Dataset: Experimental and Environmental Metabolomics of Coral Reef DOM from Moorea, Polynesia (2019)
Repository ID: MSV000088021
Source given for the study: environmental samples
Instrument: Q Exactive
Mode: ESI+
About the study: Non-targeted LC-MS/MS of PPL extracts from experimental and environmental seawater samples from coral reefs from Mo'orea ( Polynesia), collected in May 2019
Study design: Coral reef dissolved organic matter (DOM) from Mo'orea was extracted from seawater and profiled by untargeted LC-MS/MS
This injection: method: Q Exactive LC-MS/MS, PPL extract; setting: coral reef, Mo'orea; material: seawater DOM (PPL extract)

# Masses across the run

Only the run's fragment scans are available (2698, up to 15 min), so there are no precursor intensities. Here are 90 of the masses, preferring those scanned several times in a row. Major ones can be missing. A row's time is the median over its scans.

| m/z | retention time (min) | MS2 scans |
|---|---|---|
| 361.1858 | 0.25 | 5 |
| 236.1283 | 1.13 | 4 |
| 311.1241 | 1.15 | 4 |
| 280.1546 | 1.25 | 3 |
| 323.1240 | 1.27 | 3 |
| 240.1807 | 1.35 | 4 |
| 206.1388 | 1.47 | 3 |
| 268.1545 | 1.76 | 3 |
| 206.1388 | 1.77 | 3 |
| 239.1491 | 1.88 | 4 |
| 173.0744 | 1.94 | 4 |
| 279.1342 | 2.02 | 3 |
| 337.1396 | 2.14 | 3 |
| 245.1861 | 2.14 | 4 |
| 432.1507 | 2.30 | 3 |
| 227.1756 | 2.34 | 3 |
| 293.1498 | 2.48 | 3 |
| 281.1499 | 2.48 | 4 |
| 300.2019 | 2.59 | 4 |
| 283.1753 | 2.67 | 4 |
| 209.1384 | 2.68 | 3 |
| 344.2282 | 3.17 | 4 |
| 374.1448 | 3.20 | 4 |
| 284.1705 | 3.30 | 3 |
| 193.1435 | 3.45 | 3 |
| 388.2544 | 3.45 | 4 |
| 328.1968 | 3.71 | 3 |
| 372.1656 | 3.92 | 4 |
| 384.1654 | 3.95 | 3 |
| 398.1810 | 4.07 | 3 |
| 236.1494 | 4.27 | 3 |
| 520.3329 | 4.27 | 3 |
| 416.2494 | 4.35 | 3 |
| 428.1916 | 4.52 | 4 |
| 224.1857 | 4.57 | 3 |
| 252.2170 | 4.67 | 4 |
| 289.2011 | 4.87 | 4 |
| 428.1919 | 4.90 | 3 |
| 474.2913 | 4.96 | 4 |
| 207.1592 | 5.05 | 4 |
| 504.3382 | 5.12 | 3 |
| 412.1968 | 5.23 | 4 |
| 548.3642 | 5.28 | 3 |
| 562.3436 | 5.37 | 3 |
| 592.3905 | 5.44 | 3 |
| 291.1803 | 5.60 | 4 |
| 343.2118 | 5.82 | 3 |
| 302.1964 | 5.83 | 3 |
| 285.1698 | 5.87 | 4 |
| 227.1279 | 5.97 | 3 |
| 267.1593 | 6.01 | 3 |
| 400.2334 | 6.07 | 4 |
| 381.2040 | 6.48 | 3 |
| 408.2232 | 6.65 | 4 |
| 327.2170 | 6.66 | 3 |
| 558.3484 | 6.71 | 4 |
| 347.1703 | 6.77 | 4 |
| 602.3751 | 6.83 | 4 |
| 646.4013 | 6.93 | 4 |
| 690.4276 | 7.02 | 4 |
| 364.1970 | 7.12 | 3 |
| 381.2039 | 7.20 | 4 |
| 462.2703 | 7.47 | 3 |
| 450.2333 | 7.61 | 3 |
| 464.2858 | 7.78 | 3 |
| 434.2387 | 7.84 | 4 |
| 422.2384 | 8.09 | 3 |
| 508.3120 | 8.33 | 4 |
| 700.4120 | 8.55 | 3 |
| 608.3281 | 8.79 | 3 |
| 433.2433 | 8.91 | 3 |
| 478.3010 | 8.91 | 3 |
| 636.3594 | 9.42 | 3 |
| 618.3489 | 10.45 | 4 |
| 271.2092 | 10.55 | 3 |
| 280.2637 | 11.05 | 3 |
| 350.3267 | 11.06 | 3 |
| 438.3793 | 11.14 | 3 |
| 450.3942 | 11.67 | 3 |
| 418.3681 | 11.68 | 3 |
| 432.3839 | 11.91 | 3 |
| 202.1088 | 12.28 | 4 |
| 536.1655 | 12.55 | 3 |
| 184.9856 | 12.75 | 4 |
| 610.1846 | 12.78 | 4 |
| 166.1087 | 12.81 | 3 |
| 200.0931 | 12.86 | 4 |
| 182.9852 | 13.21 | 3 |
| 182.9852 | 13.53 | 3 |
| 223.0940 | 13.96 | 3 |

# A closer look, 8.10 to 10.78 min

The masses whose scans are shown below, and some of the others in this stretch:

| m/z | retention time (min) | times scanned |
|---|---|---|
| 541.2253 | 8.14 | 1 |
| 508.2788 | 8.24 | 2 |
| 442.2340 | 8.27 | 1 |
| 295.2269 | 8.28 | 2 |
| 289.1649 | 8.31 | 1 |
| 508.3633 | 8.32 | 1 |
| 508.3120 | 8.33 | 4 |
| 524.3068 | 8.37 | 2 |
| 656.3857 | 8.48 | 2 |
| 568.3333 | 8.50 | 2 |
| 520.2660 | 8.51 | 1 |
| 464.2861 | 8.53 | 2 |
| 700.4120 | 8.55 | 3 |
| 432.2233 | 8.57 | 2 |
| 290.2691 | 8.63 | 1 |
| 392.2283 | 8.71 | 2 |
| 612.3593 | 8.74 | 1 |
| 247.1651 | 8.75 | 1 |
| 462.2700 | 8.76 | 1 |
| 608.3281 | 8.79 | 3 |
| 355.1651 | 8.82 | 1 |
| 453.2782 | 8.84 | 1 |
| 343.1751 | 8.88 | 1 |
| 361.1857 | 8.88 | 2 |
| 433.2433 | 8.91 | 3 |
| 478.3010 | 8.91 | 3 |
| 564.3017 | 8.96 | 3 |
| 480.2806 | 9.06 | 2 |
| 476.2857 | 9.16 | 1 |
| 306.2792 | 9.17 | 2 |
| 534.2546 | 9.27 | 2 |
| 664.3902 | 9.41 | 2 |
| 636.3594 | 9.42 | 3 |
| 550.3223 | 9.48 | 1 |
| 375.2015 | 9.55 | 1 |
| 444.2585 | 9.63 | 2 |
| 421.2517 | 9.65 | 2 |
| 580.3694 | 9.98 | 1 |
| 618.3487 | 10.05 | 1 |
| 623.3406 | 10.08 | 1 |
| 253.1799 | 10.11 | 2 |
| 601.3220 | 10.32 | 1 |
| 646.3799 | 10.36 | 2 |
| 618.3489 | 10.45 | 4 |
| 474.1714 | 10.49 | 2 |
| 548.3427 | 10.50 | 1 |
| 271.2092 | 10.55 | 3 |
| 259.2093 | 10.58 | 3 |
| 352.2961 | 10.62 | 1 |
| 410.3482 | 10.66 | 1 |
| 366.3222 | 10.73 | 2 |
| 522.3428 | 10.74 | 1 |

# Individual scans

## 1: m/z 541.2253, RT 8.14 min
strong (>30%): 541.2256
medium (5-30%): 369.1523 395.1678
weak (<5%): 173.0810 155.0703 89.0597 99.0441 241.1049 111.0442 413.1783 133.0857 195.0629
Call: Ion C24H38NaO12+, likely [M+Na]+ of C24H38O12; structure open. Confidence 1.00. Likely class: Carboxylic acids and derivatives.
Peak assignments:
541.2256 = C24H38NaO12+ precursor
395.1678 = C18H28NaO8+
369.1523 = C16H26NaO8+
173.0810 = C8H13O4+
155.0703 = C8H11O3+
89.0597 = C4H9O2+
Possible structures for C24H38O12 [M+Na]+ (probability):
0.15 O=C(O)CCCCC(=O)OCCOC(=O)CCCCCCC(=O)OCCOC(=O)CCCCC(=O)O (in silico)
0.85 other

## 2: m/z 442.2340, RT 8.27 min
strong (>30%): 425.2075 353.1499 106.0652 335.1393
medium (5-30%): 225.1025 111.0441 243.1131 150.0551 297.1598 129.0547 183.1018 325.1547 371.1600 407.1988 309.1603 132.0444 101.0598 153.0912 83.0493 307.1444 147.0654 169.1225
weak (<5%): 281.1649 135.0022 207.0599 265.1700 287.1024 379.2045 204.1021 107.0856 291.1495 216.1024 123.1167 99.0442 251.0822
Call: Ion formula C24H32N3O5+; adduct and structure open. Confidence 1.00. Likely class: Benzene and substituted derivatives.
Peak assignments:
425.2075 = C24H29N2O5+ (loss of NH3)
371.1600 = C20H23N2O5+ (loss of C4H9N)
353.1499 = C20H21N2O4+ (loss of C4H11NO)
325.1547 = C19H21N2O3+
309.1603 = C19H21N2O2+
307.1444 = C19H19N2O2+
297.1598 = C18H21N2O2+
281.1649 = C18H21N2O+
243.1131 = C14H15N2O2+
225.1025 = C14H13N2O+
183.1018 = C10H15O3+
169.1225 = C10H17O2+
153.0912 = C9H13O2+
150.0551 = C8H8NO2+
147.0654 = C6H11O4+
132.0444 = C8H6NO+
111.0441 = C6H7O2+
106.0652 = C7H8N+
101.0598 = C5H9O2+
83.0493 = C5H7O+

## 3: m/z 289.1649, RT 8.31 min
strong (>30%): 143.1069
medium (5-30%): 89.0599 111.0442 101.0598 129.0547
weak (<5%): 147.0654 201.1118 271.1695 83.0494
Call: Ion C14H25O6+, likely [M+H]+ of C14H24O6; structure open. Confidence 0.91.
Peak assignments:
147.0654 = C6H11O4+
143.1069 = C8H15O2+
111.0442 = C6H7O2+
101.0598 = C5H9O2+
89.0599 = C4H9O2+

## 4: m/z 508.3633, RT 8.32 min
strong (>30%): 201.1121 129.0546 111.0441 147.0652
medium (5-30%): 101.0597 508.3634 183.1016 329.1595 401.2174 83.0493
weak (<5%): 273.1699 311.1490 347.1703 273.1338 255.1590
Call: Precursor ion composition C29H50NO6+; no structure assigned.
Peak assignments:
508.3634 = C29H50NO6+ precursor
201.1121 = C10H17O4+
183.1016 = C10H15O3+
147.0652 = C6H11O4+
111.0441 = C6H7O2+
101.0597 = C5H9O2+
83.0493 = C5H7O+

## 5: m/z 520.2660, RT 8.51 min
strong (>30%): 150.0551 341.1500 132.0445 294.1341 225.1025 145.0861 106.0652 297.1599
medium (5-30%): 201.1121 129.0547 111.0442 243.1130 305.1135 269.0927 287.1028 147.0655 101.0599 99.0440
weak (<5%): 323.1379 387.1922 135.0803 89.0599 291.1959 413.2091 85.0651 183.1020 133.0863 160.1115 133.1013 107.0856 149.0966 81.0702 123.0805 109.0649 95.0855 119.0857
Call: Fragments with one fitting formula: 147.0655 C6H11O4+, 145.0861 C7H13O3+, 111.0442 C6H7O2+, 106.0652 C7H8N+, 101.0599 C5H9O2+, 99.0440 C5H7O2+. Candidate ion formulas, none certain: C26H38N3O8+ 0.37. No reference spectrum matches.

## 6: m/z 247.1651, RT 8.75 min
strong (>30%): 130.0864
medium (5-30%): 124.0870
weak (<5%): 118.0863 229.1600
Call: Ion formula C11H23N2O4+; adduct and structure open. Confidence 0.98.
Peak assignments:
130.0864 = C6H12NO2+

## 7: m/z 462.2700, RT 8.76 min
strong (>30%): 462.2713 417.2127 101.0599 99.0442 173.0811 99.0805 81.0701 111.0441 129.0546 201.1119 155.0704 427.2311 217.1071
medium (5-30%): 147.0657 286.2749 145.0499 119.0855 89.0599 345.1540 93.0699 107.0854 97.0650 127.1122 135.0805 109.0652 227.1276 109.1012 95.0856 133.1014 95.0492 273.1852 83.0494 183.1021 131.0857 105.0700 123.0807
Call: Ion formula C22H40NO9+; adduct and structure open. Confidence 0.91.
Peak assignments:
462.2713 = C22H40NO9+ precursor
417.2127 = C20H33O9+ (loss of C2H7N)
345.1540 = C16H25O8+
286.2749 = C17H36NO2+
227.1276 = C12H19O4+
217.1071 = C10H17O5+
201.1119 = C10H17O4+
183.1021 = C10H15O3+
173.0811 = C8H13O4+
155.0704 = C8H11O3+
147.0657 = C6H11O4+
145.0499 = C6H9O4+
135.0805 = C9H11O+
133.1014 = C10H13+
131.0857 = C10H11+
127.1122 = C8H15O+
123.0807 = C8H11O+
119.0855 = C9H11+
111.0441 = C6H7O2+
109.1012 = C8H13+
109.0652 = C7H9O+
107.0854 = C8H11+
105.0700 = C8H9+
101.0599 = C5H9O2+
99.0805 = C6H11O+
99.0442 = C5H7O2+
97.0650 = C6H9O+
95.0856 = C7H11+
95.0492 = C6H7O+
93.0699 = C7H9+
89.0599 = C4H9O2+
83.0494 = C5H7O+
81.0701 = C6H9+

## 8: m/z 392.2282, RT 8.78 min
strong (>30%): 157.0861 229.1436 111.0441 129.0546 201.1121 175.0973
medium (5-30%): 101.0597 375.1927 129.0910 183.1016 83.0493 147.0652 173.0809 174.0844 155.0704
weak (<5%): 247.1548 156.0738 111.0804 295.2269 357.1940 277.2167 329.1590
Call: Ion C18H34NO8+, likely [M+NH4]+ of C18H30O8; structure open. Confidence 1.00. Likely class: Carboxylic acids and derivatives.
Peak assignments:
247.1548 = C12H23O5+
229.1436 = C12H21O4+
201.1121 = C10H17O4+
183.1016 = C10H15O3+
175.0973 = C8H15O4+
173.0809 = C8H13O4+
157.0861 = C8H13O3+
155.0704 = C8H11O3+
147.0652 = C6H11O4+
129.0910 = C7H13O2+
111.0804 = C7H11O+
111.0441 = C6H7O2+
101.0597 = C5H9O2+
83.0493 = C5H7O+

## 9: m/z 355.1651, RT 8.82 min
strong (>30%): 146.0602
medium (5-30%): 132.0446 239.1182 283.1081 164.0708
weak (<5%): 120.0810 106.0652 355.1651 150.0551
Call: Best ion formula, uncertain: C20H23N2O4+. Confidence 0.69.
Peak assignments:
355.1651 = C20H23N2O4+ precursor
283.1081 = C16H15N2O3+ (loss of C4H8O)
239.1182 = C15H15N2O+
164.0708 = C9H10NO2+
146.0602 = C9H8NO+
132.0446 = C8H6NO+
120.0810 = C8H10N+
106.0652 = C7H8N+

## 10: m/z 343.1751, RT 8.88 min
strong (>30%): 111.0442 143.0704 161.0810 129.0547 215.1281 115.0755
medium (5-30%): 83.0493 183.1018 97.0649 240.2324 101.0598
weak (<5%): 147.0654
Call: Ion formula C17H27O7+; adduct and structure open. Confidence 0.98.
Peak assignments:
215.1281 = C11H19O4+
183.1018 = C10H15O3+
161.0810 = C7H13O4+
147.0654 = C6H11O4+
143.0704 = C7H11O3+
115.0755 = C6H11O2+
111.0442 = C6H7O2+
101.0598 = C5H9O2+
97.0649 = C6H9O+
83.0493 = C5H7O+

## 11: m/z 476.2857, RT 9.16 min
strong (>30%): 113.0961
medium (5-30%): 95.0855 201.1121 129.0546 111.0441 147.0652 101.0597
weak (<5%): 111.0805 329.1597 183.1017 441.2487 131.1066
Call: Ion C23H42NO9+, likely [M+NH4]+ of C23H38O9; structure open. Confidence 0.77.
Peak assignments:
201.1121 = C10H17O4+
147.0652 = C6H11O4+
113.0961 = C7H13O+
111.0805 = C7H11O+
111.0441 = C6H7O2+
101.0597 = C5H9O2+
95.0855 = C7H11+

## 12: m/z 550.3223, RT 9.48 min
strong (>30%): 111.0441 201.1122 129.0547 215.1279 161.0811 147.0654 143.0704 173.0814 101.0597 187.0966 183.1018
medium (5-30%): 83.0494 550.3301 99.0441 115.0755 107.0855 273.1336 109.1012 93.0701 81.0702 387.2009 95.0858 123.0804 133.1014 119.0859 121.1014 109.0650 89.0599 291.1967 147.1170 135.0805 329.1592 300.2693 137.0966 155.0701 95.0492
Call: Best ion formula, uncertain: C26H48NO11+. Confidence 0.84.
Peak assignments:
387.2009 = C19H31O8+
329.1592 = C16H25O7+
300.2693 = C21H34N+
291.1967 = C18H27O3+
273.1336 = C13H21O6+
215.1279 = C11H19O4+
201.1122 = C10H17O4+
187.0966 = C9H15O4+
183.1018 = C10H15O3+
173.0814 = C8H13O4+
161.0811 = C7H13O4+
155.0701 = C8H11O3+
147.1170 = C11H15+
147.0654 = C6H11O4+
143.0704 = C7H11O3+
137.0966 = C9H13O+
135.0805 = C9H11O+
133.1014 = C10H13+
123.0804 = C8H11O+
121.1014 = C9H13+
119.0859 = C9H11+
115.0755 = C6H11O2+
111.0441 = C6H7O2+
109.1012 = C8H13+
109.0650 = C7H9O+
107.0855 = C8H11+
101.0597 = C5H9O2+
99.0441 = C5H7O2+
95.0858 = C7H11+
95.0492 = C6H7O+
93.0701 = C7H9+
89.0599 = C4H9O2+
83.0494 = C5H7O+
81.0702 = C6H9+

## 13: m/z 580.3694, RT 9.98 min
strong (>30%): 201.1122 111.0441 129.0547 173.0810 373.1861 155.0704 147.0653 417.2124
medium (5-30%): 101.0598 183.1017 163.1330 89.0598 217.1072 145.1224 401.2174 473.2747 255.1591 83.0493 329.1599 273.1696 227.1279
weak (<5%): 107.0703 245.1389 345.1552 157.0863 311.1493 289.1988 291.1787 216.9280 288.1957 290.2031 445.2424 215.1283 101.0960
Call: Ion C28H54NO11+, likely [M+NH4]+ of C28H50O11; structure open. Confidence 0.99. Likely class: Carboxylic acids and derivatives.
Peak assignments:
273.1696 = C14H25O5+
255.1591 = C14H23O4+
245.1389 = C12H21O5+
227.1279 = C12H19O4+
217.1072 = C10H17O5+
201.1122 = C10H17O4+
183.1017 = C10H15O3+
173.0810 = C8H13O4+
163.1330 = C8H19O3+
155.0704 = C8H11O3+
147.0653 = C6H11O4+
145.1224 = C8H17O2+
111.0441 = C6H7O2+
107.0703 = C4H11O3+
101.0598 = C5H9O2+
89.0598 = C4H9O2+
83.0493 = C5H7O+

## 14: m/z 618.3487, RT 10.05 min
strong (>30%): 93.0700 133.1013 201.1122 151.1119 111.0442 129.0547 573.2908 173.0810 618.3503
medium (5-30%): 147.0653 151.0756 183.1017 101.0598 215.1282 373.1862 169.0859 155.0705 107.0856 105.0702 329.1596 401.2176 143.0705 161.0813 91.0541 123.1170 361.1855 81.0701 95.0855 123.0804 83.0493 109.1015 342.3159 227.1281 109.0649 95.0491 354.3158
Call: Likely (AA-BD)3 cyclic, O=C1CCCCC(=O)OCCCCOC(=O)CCCCC(=O)OCCCCOC(=O)CCCCC(=O)OCCCCO1 (C30H48O12, [M+NH4]+). This scan alone may not settle the call. Confidence 0.71.
Peak assignments:
618.3503 = C30H52NO12+ precursor
573.2908 = C28H45O12+ (loss of C2H7N)
401.2176 = C20H33O8+
373.1862 = C18H29O8+
361.1855 = C17H29O8+
354.3158 = C25H40N+
342.3159 = C24H40N+
329.1596 = C16H25O7+
227.1281 = C12H19O4+
215.1282 = C11H19O4+
201.1122 = C10H17O4+
183.1017 = C10H15O3+
173.0810 = C8H13O4+
169.0859 = C9H13O3+
161.0813 = C7H13O4+
155.0705 = C8H11O3+
151.1119 = C10H15O+
151.0756 = C9H11O2+
147.0653 = C6H11O4+
143.0705 = C7H11O3+
133.1013 = C10H13+
123.1170 = C9H15+
123.0804 = C8H11O+
111.0442 = C6H7O2+
109.1015 = C8H13+
109.0649 = C7H9O+
107.0856 = C8H11+
105.0702 = C8H9+
101.0598 = C5H9O2+
95.0855 = C7H11+
95.0491 = C6H7O+
93.0700 = C7H9+
91.0541 = C7H7+
83.0493 = C5H7O+
81.0701 = C6H9+
Possible structures for C30H48O12 [M+NH4]+ (probability):
0.71 (AA-BD)3 cyclic, O=C1CCCCC(=O)OCCCCOC(=O)CCCCC(=O)OCCCCOC(=O)CCCCC(=O)OCCCCO1
0.29 other

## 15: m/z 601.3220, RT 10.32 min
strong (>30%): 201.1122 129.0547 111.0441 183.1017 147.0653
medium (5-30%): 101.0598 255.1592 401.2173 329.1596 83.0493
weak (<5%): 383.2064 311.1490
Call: Ion formula C30H49O12+; adduct and structure open. Confidence 1.00. Likely class: Carboxylic acids and derivatives.
Peak assignments:
401.2173 = C20H33O8+
329.1596 = C16H25O7+
255.1592 = C14H23O4+
201.1122 = C10H17O4+
183.1017 = C10H15O3+
147.0653 = C6H11O4+
111.0441 = C6H7O2+
101.0598 = C5H9O2+
83.0493 = C5H7O+

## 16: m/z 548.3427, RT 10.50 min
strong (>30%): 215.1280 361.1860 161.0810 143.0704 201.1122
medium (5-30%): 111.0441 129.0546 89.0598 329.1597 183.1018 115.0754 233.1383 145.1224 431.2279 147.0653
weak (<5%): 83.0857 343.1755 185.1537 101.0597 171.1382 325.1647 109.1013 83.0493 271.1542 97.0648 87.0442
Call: Ion C27H50NO10+, likely [M+NH4]+ of C27H46O10; structure open. Confidence 0.99.
Peak assignments:
431.2279 = C21H35O9+
361.1860 = C17H29O8+
343.1755 = C17H27O7+
329.1597 = C16H25O7+
233.1383 = C11H21O5+
215.1280 = C11H19O4+
201.1122 = C10H17O4+
183.1018 = C10H15O3+
161.0810 = C7H13O4+
147.0653 = C6H11O4+
145.1224 = C8H17O2+
143.0704 = C7H11O3+
115.0754 = C6H11O2+
111.0441 = C6H7O2+
89.0598 = C4H9O2+
83.0857 = C6H11+

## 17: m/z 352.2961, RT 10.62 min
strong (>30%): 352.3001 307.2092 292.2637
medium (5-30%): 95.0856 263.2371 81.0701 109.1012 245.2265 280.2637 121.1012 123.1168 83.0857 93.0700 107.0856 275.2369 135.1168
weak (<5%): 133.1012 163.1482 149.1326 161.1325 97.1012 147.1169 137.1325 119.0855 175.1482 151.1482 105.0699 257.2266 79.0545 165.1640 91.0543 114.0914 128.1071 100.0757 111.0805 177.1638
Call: Fragments with one fitting formula: 165.1640 C12H21+, 163.1482 C12H19+, 161.1325 C12H17+, 151.1482 C11H19+, 149.1326 C11H17+, 147.1169 C11H15+, 137.1325 C10H17+, 135.1168 C10H15+, 133.1012 C10H13+, 123.1168 C9H15+, 121.1012 C9H13+, 119.0855 C9H11+, 109.1012 C8H13+, 107.0856 C8H11+, 105.0699 C8H9+, 97.1012 C7H13+, 95.0856 C7H11+, 93.0700 C7H9+, 83.0857 C6H11+, 81.0701 C6H9+, 79.0545 C6H7+. Formula: undetermined. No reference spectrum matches.

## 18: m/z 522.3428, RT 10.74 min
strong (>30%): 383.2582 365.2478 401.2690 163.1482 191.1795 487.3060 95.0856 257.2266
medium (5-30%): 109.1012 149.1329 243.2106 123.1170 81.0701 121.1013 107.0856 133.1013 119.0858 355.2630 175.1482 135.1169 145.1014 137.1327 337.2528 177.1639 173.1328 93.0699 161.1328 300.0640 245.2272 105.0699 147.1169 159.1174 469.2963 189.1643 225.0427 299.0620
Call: Ion C29H48NO7+, likely [M+NH4]+ of C29H44O7; structure open. Confidence 0.98. Likely class: Prenol lipids.
Peak assignments:
487.3060 = C29H43O6+ (loss of H2O + NH3)
469.2963 = C29H41O5+ (loss of 2 H2O + NH3)
401.2690 = C25H37O4+
355.2630 = C24H35O2+
257.2266 = C19H29+
245.2272 = C18H29+
243.2106 = C18H27+
191.1795 = C14H23+
189.1643 = C14H21+
177.1639 = C13H21+
175.1482 = C13H19+
173.1328 = C13H17+
163.1482 = C12H19+
161.1328 = C12H17+
159.1174 = C12H15+
149.1329 = C11H17+
147.1169 = C11H15+
145.1014 = C11H13+
137.1327 = C10H17+
135.1169 = C10H15+
133.1013 = C10H13+
123.1170 = C9H15+
121.1013 = C9H13+
119.0858 = C9H11+
109.1012 = C8H13+
107.0856 = C8H11+
105.0699 = C8H9+
95.0856 = C7H11+
93.0699 = C7H9+
81.0701 = C6H9+

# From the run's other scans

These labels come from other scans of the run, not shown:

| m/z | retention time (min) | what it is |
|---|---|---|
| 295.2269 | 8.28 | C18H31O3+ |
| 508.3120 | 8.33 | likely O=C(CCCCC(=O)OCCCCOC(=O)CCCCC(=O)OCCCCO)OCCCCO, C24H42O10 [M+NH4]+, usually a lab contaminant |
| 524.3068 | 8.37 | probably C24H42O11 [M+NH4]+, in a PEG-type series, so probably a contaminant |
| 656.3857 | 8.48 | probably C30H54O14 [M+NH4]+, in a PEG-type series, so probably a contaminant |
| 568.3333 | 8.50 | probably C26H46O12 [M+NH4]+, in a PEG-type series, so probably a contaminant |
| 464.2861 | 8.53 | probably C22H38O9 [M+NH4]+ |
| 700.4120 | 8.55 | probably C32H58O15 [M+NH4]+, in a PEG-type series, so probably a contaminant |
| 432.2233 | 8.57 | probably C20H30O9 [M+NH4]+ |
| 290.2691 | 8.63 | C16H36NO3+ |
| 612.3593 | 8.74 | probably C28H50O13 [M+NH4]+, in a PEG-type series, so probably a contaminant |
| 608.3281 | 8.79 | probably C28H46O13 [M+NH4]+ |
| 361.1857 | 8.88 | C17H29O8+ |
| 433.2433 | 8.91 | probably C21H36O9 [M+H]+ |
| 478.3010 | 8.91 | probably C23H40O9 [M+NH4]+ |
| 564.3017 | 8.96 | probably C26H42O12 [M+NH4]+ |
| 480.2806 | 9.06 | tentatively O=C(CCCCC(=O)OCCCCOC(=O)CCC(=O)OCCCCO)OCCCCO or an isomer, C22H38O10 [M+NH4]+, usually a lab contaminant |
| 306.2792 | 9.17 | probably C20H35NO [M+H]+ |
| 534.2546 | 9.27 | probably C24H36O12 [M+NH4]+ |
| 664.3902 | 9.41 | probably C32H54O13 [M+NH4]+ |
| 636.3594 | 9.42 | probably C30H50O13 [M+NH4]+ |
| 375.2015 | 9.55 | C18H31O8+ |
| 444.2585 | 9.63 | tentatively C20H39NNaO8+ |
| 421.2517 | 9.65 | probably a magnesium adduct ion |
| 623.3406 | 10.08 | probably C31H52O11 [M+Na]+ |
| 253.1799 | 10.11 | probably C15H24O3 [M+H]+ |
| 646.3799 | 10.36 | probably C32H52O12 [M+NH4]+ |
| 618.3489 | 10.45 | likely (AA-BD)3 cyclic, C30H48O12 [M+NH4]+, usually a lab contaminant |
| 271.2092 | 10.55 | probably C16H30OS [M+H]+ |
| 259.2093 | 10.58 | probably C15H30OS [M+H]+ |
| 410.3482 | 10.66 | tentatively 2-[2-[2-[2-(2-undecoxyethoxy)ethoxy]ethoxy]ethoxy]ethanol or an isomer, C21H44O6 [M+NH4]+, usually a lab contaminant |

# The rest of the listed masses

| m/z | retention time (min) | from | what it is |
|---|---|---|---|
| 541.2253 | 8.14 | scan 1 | probably C24H38O12 [M+Na]+ |
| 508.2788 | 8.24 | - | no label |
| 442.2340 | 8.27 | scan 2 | C24H32N3O5+ |
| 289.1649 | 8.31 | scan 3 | probably C14H24O6 [M+H]+ |
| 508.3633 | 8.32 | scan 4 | C29H50NO6+ |
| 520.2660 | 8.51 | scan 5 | no label |
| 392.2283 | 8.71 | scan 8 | probably C18H30O8 [M+NH4]+ |
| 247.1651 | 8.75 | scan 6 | C11H23N2O4+ |
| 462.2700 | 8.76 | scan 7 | C22H40NO9+ |
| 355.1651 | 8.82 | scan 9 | tentatively C20H23N2O4+ |
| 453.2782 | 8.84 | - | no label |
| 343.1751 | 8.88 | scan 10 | C17H27O7+ |
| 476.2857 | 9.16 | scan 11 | probably C23H38O9 [M+NH4]+ |
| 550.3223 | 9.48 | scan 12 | tentatively C26H48NO11+ |
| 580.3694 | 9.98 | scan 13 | probably C28H50O11 [M+NH4]+ |
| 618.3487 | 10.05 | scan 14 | likely (AA-BD)3 cyclic, C30H48O12 [M+NH4]+, usually a lab contaminant |
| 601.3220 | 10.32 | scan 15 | C30H49O12+ |
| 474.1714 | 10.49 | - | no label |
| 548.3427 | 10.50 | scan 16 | probably C27H46O10 [M+NH4]+ |
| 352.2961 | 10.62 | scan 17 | no label |
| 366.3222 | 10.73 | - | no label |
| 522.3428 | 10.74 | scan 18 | probably C29H44O7 [M+NH4]+ |